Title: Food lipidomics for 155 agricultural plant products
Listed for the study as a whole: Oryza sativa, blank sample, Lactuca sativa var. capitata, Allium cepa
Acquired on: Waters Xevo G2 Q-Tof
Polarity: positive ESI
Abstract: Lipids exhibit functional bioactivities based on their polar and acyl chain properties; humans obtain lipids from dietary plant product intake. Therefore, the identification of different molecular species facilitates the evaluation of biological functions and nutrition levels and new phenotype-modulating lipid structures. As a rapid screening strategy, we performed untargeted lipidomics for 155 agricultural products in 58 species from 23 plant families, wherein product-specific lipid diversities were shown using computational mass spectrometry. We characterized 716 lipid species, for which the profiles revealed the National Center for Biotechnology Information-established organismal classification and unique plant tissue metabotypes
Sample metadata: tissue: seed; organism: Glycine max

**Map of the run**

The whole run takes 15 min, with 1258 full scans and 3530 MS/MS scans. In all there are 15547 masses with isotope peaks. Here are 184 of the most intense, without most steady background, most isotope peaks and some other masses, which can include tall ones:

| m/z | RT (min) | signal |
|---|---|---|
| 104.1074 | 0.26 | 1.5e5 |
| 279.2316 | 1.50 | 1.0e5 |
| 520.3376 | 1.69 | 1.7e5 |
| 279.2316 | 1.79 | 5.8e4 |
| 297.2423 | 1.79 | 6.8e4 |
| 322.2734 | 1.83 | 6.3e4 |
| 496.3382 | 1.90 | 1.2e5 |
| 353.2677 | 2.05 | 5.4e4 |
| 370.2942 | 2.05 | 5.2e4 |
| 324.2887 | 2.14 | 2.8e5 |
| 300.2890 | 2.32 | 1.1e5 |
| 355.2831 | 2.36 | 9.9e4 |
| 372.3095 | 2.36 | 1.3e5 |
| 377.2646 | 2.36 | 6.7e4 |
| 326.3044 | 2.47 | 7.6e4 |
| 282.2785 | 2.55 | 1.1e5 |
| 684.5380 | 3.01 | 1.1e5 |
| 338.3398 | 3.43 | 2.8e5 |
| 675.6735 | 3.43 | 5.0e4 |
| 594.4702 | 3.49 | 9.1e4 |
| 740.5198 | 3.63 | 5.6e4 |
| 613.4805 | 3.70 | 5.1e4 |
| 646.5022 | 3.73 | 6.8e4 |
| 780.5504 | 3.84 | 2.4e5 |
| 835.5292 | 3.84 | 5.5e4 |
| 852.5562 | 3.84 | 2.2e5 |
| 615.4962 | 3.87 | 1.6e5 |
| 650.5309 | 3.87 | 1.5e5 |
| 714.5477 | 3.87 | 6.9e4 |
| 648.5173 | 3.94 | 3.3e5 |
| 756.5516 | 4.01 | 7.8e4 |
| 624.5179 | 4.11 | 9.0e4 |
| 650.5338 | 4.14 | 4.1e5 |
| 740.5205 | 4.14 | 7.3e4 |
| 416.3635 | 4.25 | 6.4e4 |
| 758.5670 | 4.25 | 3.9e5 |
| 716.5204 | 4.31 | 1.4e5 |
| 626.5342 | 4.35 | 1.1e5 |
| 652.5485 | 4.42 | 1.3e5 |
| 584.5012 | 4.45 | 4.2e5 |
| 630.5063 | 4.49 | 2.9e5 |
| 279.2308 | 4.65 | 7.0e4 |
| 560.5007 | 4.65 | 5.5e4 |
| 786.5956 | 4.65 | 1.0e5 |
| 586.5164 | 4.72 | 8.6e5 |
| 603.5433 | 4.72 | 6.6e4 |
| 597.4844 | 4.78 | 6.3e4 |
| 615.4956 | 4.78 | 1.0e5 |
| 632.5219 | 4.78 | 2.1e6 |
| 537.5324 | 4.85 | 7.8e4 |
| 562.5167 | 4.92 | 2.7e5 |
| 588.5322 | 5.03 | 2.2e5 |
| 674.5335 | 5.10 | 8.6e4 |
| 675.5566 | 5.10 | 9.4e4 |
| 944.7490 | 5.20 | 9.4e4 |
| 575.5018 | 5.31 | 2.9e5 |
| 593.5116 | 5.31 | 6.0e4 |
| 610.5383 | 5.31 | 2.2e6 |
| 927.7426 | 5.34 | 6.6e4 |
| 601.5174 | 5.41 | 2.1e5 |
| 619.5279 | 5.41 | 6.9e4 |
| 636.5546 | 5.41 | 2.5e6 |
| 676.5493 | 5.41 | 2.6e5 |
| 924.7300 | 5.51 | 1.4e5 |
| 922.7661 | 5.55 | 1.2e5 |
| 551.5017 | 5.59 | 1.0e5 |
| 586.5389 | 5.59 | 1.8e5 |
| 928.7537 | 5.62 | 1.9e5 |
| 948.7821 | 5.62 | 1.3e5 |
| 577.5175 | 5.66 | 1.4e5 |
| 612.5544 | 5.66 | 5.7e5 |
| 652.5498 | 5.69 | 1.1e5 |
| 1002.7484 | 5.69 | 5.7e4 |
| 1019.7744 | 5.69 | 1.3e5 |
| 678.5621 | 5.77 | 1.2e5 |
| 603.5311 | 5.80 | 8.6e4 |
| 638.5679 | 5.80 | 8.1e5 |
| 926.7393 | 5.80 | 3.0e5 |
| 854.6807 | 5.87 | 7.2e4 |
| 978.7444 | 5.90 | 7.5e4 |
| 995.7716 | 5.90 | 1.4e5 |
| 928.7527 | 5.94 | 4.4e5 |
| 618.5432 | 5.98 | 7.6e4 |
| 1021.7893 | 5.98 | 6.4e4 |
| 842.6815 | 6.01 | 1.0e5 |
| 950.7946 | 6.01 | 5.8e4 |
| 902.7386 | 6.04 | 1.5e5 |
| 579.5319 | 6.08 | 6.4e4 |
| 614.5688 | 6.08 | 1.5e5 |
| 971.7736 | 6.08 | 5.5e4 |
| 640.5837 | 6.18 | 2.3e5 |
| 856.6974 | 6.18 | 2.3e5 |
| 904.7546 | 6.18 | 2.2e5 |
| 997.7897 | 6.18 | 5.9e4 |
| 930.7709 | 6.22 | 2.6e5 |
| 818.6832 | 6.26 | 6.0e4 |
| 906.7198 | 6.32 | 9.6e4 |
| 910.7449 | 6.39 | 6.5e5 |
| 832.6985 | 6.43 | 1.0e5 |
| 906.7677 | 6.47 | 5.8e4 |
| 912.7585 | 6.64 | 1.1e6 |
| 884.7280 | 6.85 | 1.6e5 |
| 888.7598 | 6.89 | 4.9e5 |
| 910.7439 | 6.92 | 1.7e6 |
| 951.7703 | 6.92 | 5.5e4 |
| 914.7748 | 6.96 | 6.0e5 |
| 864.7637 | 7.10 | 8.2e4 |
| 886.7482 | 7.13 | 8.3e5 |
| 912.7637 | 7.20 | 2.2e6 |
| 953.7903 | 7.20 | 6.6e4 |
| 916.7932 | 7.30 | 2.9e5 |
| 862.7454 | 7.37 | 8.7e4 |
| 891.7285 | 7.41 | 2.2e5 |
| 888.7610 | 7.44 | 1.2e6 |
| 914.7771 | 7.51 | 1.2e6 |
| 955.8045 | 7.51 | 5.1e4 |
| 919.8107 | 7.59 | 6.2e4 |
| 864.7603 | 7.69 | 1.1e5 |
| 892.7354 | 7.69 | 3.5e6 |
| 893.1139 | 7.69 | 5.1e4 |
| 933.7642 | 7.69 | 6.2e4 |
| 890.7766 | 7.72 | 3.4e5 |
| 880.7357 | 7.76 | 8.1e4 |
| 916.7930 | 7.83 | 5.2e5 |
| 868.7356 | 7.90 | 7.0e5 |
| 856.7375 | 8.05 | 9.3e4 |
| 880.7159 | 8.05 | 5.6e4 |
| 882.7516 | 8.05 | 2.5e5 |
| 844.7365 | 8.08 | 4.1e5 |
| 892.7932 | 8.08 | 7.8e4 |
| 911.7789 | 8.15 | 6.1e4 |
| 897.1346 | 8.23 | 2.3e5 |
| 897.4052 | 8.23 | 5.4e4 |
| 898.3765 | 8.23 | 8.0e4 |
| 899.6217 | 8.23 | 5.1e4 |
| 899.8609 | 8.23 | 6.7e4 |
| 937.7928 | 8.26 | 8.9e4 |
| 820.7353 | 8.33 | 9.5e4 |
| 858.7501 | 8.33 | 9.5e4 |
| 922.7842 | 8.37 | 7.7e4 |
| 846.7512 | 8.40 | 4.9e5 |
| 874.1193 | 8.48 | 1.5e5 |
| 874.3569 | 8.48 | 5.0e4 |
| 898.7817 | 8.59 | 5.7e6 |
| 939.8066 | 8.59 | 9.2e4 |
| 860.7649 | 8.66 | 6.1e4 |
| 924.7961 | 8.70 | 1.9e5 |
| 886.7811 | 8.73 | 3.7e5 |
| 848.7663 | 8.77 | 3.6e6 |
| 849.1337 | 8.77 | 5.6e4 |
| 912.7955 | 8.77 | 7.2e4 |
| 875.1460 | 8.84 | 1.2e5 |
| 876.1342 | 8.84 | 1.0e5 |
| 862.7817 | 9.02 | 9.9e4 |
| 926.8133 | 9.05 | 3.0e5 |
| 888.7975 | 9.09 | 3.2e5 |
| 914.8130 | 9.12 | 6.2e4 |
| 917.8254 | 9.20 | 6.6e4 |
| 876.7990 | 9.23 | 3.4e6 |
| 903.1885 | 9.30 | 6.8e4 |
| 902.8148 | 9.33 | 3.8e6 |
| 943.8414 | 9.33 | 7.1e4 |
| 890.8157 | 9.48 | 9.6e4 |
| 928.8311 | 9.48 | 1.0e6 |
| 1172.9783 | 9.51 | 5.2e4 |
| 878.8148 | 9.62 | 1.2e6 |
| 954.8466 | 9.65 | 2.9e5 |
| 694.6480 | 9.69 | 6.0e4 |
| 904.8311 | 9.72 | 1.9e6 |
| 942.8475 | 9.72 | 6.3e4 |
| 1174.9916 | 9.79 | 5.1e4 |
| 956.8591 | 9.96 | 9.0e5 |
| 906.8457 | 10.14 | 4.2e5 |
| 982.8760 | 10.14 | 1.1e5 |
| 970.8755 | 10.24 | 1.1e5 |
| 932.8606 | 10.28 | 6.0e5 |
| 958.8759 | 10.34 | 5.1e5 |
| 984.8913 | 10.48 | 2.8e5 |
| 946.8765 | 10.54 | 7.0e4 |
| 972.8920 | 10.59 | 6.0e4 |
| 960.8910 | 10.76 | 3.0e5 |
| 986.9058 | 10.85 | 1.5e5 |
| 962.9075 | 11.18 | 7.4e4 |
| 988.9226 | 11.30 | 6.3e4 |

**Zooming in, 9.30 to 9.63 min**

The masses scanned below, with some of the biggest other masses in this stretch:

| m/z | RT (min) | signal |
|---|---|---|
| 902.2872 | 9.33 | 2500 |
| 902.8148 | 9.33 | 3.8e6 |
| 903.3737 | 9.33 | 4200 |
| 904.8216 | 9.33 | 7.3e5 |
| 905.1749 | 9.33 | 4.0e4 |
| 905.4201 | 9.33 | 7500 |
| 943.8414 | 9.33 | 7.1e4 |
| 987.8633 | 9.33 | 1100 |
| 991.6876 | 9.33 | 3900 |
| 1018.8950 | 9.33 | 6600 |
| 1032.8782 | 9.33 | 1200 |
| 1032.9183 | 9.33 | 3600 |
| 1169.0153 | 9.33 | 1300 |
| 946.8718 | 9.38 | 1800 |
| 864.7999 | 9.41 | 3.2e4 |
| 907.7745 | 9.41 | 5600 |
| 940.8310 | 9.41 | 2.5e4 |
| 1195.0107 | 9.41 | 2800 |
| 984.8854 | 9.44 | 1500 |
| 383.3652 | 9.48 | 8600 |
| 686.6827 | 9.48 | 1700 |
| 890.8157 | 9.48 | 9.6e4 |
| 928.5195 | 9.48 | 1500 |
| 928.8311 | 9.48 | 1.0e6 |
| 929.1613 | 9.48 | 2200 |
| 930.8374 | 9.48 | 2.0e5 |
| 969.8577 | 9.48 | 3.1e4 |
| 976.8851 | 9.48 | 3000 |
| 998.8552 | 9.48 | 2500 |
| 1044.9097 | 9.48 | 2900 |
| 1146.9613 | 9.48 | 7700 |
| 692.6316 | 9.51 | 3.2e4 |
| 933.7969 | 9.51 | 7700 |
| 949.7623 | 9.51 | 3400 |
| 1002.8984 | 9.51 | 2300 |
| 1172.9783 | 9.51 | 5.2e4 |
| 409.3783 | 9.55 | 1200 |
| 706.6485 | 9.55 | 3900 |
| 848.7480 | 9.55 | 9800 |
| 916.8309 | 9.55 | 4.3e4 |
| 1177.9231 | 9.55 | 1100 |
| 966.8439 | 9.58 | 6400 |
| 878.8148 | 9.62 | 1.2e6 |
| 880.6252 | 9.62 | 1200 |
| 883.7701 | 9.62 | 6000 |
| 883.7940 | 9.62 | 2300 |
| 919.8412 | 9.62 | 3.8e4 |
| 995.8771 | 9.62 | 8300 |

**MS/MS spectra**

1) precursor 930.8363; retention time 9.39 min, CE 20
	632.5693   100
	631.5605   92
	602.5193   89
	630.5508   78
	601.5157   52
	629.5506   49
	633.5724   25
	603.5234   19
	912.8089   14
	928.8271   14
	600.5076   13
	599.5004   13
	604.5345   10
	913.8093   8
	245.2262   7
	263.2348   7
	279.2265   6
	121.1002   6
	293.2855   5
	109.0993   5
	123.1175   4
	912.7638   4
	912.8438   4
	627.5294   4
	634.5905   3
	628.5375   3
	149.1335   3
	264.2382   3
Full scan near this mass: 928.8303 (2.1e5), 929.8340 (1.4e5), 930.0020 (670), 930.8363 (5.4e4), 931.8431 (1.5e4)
Composition C59H110NO6+; not identified further. What was isolated is the M+2 isotope of that ion.

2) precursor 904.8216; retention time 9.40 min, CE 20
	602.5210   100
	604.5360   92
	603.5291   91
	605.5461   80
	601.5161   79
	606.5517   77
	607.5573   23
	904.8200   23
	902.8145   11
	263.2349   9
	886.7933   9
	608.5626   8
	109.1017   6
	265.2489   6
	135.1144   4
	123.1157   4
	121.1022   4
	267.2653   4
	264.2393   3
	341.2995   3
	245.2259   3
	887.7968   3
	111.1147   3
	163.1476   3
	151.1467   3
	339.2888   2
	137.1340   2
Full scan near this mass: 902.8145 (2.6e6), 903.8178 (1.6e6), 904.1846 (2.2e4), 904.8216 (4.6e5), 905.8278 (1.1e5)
Composition C57H108NO6+; not identified further. What was isolated is the M+2 isotope of that ion.

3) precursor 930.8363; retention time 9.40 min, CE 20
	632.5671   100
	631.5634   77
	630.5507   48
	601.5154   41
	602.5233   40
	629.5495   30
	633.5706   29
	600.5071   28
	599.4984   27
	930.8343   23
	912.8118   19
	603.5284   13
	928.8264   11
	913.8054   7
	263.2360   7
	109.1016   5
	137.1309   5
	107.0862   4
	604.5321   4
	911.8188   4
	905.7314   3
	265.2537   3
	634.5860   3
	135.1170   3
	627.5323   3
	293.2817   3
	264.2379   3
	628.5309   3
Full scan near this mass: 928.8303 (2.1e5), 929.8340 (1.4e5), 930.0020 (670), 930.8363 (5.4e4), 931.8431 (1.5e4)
Composition C59H110NO6+; not identified further. What was isolated is the M+2 isotope of that ion.

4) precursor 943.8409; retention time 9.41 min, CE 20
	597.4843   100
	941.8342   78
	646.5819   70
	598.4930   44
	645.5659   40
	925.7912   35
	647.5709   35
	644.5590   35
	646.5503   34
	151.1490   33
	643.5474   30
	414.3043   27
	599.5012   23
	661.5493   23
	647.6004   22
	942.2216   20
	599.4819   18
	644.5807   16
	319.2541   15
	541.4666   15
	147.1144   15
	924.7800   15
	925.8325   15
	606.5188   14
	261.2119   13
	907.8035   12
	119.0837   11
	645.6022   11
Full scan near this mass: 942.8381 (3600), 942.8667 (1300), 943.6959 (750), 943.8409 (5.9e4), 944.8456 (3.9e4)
Composition C59H111N2O6+; not identified further. Another ion of the same compound would help confirm this. (p = 0.96).
Peak formulas, by exact mass:
151.1490 C11H19+
414.3043 C29H38N2+•
597.4843 C34H65N2O6+
606.5188 C38H70O5+•
644.5590 C41H74NO4+
644.5807 C38H78NO6+
645.5659 C41H75NO4+•
645.6022 C39H81O6+
646.5503 C41H74O5+•
647.5709 C40H75N2O4+
647.6004 C42H79O4+
661.5493 C40H73N2O5+
907.8035 C59H105NO5+•
925.8325 C59H109N2O5+ loss of H2O

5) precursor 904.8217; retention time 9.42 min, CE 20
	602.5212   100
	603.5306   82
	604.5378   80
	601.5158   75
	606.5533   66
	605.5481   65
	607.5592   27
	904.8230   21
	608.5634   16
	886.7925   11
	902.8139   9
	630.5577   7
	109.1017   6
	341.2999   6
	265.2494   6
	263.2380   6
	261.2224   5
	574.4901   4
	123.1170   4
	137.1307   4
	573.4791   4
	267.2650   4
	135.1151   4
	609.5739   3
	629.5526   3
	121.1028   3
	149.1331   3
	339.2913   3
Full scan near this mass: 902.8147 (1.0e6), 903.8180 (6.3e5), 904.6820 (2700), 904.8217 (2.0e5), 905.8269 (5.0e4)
Composition C57H108NO6+; not identified further. What was isolated is the M+2 isotope of that ion.

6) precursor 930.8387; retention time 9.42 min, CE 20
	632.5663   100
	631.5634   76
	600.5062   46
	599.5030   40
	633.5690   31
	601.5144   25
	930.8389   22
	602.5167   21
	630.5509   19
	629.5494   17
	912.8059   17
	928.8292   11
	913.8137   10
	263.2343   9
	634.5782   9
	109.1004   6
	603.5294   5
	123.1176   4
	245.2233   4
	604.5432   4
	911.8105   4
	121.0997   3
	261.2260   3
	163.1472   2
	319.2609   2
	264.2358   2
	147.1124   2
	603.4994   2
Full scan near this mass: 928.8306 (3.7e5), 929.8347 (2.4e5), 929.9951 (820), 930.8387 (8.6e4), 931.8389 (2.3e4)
Composition C59H110NO6+; not identified further. What was isolated is the M+2 isotope of that ion.

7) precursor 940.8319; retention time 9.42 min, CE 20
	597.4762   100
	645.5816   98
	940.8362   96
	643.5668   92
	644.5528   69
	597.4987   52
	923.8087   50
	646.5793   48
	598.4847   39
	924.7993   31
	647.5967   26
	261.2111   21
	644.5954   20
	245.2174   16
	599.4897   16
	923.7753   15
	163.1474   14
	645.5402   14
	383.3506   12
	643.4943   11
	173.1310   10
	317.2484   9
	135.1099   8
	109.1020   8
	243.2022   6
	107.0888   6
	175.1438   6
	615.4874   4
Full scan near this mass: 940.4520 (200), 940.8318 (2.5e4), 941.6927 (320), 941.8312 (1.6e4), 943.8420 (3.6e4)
Composition C60H110NO6+; not identified further. (p = 0.96). Class: Glycerolipids.
Peak formulas, by exact mass:
109.1020 C8H13+
163.1474 C12H19+
317.2484 C21H33O2+
383.3506 C24H47O3+
597.4762 C38H63NO4+•
598.4847 C38H64NO4+
643.4943 C40H67O6+
643.5668 C42H75O4+
644.5954 C42H78NO3+
645.5816 C42H77O4+
646.5793 C41H76NO4+
647.5967 C42H79O4+
923.8087 C60H107O6+ loss of NH3
924.7993 C59H106NO6+ loss of CH4
940.8362 precursor

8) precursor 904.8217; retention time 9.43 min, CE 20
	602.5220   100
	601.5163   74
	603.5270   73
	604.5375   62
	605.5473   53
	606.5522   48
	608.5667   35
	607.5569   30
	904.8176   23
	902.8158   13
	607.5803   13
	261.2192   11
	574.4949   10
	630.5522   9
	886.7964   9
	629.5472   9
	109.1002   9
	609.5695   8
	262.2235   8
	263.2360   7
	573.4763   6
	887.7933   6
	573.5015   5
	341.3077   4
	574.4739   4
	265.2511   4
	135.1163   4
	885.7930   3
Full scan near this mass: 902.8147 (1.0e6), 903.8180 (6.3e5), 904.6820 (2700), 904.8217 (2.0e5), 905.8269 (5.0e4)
Composition C57H108NO6+; not identified further. What was isolated is the M+2 isotope of that ion.

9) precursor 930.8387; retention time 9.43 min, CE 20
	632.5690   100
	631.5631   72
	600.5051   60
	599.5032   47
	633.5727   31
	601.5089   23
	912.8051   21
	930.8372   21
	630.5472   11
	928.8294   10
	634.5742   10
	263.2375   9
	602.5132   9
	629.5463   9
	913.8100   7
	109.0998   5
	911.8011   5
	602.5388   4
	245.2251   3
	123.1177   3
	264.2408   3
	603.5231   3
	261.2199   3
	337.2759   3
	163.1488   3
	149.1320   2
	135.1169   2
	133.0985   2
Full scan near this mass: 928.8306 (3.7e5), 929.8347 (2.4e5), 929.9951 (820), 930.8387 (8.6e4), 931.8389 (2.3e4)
Composition C59H110NO6+; not identified further. What was isolated is the M+2 isotope of that ion.

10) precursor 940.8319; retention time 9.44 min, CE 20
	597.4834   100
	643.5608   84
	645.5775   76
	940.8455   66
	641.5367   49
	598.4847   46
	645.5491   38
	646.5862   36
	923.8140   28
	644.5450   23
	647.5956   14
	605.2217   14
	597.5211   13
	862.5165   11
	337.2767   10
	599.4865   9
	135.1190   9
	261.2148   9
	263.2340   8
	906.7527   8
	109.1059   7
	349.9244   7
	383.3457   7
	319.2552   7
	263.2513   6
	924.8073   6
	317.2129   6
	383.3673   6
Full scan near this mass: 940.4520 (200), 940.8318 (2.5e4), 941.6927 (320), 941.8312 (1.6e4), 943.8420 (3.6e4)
Composition C60H110NO6+; not identified further. A better scan would help confirm this.

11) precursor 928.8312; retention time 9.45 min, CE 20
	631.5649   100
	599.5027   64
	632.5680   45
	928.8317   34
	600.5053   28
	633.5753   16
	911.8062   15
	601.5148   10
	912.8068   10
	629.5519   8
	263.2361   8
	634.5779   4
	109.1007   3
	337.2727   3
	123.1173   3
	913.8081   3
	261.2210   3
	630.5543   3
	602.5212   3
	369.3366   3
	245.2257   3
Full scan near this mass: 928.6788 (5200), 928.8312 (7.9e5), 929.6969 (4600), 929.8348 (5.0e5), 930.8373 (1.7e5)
[M+NH4]+ of TG 56:4, C59H106O6 (rule-based lipid annotation).
Peak formulas, by exact mass:
263.2361 C18H31O+
599.5027 C39H67O4+
629.5519 C41H73O4+
631.5649 C41H75O4+
911.8062 C59H107O6+ loss of NH3
912.8068 C58H106NO6+ loss of CH4
928.8317 precursor

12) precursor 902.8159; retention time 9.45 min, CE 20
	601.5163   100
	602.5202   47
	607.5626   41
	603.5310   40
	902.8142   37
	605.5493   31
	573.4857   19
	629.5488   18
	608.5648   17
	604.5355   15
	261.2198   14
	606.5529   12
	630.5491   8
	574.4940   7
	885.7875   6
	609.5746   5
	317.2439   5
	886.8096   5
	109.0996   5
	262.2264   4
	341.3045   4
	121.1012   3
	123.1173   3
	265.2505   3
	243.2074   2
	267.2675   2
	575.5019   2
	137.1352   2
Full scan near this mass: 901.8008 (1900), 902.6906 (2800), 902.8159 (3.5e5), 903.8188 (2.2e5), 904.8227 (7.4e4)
Lipid: TG 54:3 (C57H104O6, [M+NH4]+). Sum composition; the individual chains are not resolved.
Peak formulas, by exact mass:
261.2198 C18H29O+
341.3045 C21H41O3+
573.4857 C37H65O4+
601.5163 C39H69O4+
603.5310 C39H71O4+
605.5493 C39H73O4+
607.5626 C39H75O4+
629.5488 C41H73O4+
630.5491 C40H72NO4+
885.7875 C57H105O6+ loss of NH3
902.8142 precursor

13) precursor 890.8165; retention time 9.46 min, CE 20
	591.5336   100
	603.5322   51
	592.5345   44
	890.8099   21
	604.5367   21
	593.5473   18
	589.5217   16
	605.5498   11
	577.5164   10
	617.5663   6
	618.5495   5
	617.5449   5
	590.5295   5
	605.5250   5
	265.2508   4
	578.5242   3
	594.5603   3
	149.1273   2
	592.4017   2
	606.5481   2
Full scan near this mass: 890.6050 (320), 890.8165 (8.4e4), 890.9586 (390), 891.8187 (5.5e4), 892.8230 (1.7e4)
[M+NH4]+ of TG 53:2, C56H104O6 (rule-based lipid annotation). Sum composition; the individual chains are not resolved.
Peak formulas, by exact mass:
577.5164 C37H69O4+
589.5217 C38H69O4+
591.5336 C38H71O4+
593.5473 C38H73O4+
603.5322 C39H71O4+
605.5498 C39H73O4+
618.5495 C39H72NO4+
890.8099 precursor

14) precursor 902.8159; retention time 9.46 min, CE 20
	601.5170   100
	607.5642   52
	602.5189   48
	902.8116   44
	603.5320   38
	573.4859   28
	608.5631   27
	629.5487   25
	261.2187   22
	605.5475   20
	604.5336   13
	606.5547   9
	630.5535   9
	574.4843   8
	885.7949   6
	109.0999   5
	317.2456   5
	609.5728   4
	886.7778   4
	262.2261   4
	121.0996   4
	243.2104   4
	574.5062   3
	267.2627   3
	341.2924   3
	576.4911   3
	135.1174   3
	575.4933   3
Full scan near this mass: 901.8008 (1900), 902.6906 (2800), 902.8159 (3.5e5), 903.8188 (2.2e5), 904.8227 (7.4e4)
Composition C57H108NO6+; not identified further. (p = 0.98). Class: Glycerolipids.
Peak formulas, by exact mass:
317.2456 C21H33O2+
573.4859 C37H65O4+
574.4843 C36H64NO4+
601.5170 C39H69O4+
603.5320 C39H71O4+
605.5475 C39H73O4+
607.5642 C39H75O4+
608.5631 C38H74NO4+
629.5487 C41H73O4+
885.7949 C57H105O6+ loss of NH3
902.8116 precursor

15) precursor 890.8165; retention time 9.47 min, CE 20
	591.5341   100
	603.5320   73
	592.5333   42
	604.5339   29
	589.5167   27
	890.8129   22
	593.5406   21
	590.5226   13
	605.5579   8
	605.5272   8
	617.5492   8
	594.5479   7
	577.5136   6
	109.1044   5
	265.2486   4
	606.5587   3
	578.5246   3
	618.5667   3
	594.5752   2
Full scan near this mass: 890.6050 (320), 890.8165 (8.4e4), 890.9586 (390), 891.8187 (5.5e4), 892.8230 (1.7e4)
Composition C56H108NO6+; not identified further. (p = 0.99). Class: Glycerolipids.
Peak formulas, by exact mass:
589.5167 C38H69O4+
591.5341 C38H71O4+
592.5333 C37H70NO4+
594.5479 C37H72NO4+
603.5320 C39H71O4+
617.5492 C40H73O4+
890.8129 precursor

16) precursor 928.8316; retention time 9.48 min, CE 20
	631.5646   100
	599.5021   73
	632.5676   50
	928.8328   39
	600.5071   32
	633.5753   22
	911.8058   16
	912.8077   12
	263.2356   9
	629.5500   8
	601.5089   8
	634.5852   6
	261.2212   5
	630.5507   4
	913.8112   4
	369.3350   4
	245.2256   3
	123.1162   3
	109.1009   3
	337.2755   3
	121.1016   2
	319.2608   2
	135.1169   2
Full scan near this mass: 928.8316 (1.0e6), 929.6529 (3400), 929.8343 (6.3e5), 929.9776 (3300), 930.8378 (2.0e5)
triacylglycerol; TG 56:4; C59H106O6; [M+NH4]+. Sum composition; the individual chains are not resolved.
Peak formulas, by exact mass:
261.2212 C18H29O+
263.2356 C18H31O+
599.5021 C39H67O4+
629.5500 C41H73O4+
631.5646 C41H75O4+
911.8058 C59H107O6+ loss of NH3
928.8328 precursor

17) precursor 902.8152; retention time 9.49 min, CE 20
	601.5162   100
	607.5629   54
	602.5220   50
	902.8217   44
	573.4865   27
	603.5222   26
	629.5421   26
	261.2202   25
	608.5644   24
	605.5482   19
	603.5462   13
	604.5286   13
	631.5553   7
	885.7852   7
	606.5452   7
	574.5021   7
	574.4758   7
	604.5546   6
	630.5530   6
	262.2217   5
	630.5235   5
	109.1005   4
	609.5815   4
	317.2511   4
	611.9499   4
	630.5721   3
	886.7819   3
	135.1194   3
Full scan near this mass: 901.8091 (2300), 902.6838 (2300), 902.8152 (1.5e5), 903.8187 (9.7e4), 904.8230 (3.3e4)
Composition C57H108NO6+; not identified further. (p = 0.98). Class: Glycerolipids.
Peak formulas, by exact mass:
109.1005 C8H13+
261.2202 C18H29O+
573.4865 C37H65O4+
574.5021 C33H68NO6+
601.5162 C39H69O4+
604.5546 C35H74NO6+
605.5482 C39H73O4+
606.5452 C38H72NO4+
607.5629 C39H75O4+
885.7852 C57H105O6+ loss of NH3
902.8217 precursor

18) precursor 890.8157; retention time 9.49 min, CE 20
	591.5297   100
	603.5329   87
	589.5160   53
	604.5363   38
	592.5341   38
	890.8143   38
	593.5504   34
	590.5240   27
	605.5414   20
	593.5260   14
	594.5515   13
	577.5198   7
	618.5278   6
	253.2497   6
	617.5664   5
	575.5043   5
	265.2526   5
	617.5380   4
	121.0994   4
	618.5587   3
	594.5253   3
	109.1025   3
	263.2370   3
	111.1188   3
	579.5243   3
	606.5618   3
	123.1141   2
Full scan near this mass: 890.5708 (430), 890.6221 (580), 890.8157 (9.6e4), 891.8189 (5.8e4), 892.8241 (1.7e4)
Lipid: TG 53:2 (C56H104O6, [M+NH4]+).
Peak formulas, by exact mass:
265.2526 C18H33O+
575.5043 C37H67O4+
577.5198 C37H69O4+
589.5160 C38H69O4+
590.5240 C38H70O4+•
593.5504 C38H73O4+
603.5329 C39H71O4+
605.5414 C38H71NO4+•
890.8143 precursor

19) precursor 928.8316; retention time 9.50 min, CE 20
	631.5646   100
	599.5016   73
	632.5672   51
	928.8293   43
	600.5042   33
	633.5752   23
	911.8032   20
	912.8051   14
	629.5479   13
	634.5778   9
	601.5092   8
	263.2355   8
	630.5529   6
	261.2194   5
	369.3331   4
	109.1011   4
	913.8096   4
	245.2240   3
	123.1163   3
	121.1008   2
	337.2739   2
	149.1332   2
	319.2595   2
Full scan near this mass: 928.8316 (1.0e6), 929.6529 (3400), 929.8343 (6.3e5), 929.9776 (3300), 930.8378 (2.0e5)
Lipid: TG 56:4 (C59H106O6, [M+NH4]+).
Peak formulas, by exact mass:
109.1011 C8H13+
263.2355 C18H31O+
599.5016 C39H67O4+
629.5479 C41H73O4+
631.5646 C41H75O4+
911.8032 C59H107O6+ loss of NH3
912.8051 C58H106NO6+ loss of CH4
928.8293 precursor

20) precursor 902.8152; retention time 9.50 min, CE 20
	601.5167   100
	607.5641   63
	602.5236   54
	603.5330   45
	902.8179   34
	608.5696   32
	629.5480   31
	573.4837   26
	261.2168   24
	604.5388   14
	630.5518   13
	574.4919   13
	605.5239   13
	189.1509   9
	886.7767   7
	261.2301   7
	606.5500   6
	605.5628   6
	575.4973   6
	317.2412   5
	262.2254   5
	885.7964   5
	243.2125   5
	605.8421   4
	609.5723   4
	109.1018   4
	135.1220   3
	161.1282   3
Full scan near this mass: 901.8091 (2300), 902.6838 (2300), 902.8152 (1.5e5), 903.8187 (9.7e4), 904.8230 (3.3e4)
Level 3: TG 54:3 | C57H104O6 | [M+NH4]+.
Peak formulas, by exact mass:
109.1018 C8H13+
601.5167 C39H69O4+
602.5236 C39H70O4+•
603.5330 C39H71O4+
607.5641 C39H75O4+
629.5480 C41H73O4+
902.8179 precursor

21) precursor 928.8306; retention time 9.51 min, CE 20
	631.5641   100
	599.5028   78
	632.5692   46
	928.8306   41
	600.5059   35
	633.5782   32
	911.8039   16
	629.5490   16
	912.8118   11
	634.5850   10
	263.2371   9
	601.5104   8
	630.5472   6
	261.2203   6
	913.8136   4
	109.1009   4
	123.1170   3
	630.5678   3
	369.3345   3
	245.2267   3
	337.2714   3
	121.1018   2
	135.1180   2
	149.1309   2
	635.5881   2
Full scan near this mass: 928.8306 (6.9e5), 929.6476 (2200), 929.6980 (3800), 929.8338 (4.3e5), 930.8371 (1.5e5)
triacylglycerol; TG 56:4; C59H106O6; [M+NH4]+.
Peak formulas, by exact mass:
261.2203 C18H29O+
263.2371 C18H31O+
599.5028 C39H67O4+
629.5490 C41H73O4+
630.5472 C40H72NO4+
631.5641 C41H75O4+
633.5782 C41H77O4+
911.8039 C59H107O6+ loss of NH3
912.8118 C59H108O6+•
928.8306 precursor

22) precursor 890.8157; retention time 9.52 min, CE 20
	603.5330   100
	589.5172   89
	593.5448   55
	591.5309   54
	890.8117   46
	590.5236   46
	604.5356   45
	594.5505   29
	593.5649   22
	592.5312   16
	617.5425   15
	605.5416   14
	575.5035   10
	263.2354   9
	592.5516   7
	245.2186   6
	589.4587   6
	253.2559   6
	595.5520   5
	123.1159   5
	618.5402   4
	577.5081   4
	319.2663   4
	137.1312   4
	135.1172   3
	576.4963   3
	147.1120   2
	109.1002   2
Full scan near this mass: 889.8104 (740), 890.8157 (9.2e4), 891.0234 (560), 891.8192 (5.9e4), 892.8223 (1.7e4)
Lipid: TG 53:2 (C56H104O6, [M+NH4]+).
Peak formulas, by exact mass:
263.2354 C18H31O+
575.5035 C37H67O4+
589.5172 C38H69O4+
590.5236 C38H70O4+•
592.5312 C37H70NO4+
603.5330 C39H71O4+
890.8117 precursor

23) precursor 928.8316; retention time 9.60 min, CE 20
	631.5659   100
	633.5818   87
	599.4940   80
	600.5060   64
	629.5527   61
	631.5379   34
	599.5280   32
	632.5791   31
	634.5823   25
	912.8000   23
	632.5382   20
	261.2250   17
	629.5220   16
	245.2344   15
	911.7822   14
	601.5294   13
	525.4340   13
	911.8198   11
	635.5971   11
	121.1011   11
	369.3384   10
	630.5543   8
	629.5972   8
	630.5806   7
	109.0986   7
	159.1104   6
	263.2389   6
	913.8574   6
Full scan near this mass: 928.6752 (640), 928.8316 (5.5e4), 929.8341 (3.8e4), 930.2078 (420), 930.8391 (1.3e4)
Composition C59H110NO6+; not identified further. (p = 1.00). Class: Glycerolipids.
Peak formulas, by exact mass:
599.4940 C38H65NO4+•
629.5527 C41H73O4+
630.5806 C41H76NO3+
631.5659 C41H75O4+
632.5382 C40H72O5+•
632.5791 C37H78NO6+
633.5818 C41H77O4+
635.5971 C41H79O4+
912.8000 C58H106NO6+ loss of CH4

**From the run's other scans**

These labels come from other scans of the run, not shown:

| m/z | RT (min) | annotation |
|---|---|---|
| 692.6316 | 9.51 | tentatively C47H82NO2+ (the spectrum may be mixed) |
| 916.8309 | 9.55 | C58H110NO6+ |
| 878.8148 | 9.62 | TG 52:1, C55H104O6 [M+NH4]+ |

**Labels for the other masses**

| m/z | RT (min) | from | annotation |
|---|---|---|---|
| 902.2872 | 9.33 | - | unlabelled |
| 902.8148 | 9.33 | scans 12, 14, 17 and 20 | TG 54:3, C57H104O6 [M+NH4]+ |
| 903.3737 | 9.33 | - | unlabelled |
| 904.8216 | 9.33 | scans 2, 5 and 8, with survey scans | probably an isotope peak of 902.8148 |
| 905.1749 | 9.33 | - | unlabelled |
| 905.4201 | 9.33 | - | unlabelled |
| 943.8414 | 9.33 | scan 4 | probably C59H111N2O6+ |
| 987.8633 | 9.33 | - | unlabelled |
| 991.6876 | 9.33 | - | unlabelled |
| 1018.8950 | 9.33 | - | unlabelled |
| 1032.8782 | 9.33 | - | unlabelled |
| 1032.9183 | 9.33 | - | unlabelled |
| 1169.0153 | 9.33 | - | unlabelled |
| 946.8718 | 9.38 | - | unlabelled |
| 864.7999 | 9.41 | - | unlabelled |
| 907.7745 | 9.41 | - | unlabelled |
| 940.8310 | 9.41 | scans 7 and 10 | C60H110NO6+ |
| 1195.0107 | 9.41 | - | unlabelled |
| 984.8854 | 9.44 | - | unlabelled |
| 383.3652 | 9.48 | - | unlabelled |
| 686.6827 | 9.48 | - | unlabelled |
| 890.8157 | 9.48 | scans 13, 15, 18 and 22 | TG 53:2, C56H104O6 [M+NH4]+ |
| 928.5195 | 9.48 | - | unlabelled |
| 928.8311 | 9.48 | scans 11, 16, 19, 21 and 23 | TG 56:4, C59H106O6 [M+NH4]+ |
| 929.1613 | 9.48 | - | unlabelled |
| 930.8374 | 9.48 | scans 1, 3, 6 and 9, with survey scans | probably an isotope peak of 928.8311 |
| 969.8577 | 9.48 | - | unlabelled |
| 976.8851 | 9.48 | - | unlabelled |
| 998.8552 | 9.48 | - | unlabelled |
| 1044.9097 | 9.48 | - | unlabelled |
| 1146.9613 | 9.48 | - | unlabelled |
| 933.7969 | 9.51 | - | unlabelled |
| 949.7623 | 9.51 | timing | probably [M+K]+ of the molecule that gives 928.8311 (TG 56:4) |
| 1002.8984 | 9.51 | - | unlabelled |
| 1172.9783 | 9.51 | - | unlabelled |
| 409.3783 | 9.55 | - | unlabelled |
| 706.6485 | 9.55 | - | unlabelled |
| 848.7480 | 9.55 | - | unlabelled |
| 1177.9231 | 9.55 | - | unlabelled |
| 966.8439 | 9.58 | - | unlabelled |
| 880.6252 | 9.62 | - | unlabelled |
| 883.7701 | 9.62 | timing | probably [M+Na]+ of the molecule that gives 878.8148 (TG 52:1) |
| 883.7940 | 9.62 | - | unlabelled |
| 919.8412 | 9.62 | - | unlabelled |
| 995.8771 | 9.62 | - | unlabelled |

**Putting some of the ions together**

- At 9.48 min, 2 masses probably come from one molecule, TG 56:4 (C59H106O6): 928.8311 [M+NH4]+ and 949.7623 [M+K]+.
- At 9.62 min, 2 masses probably come from one molecule, TG 52:1 (C55H104O6): 878.8148 [M+NH4]+ and 883.7701 [M+Na]+.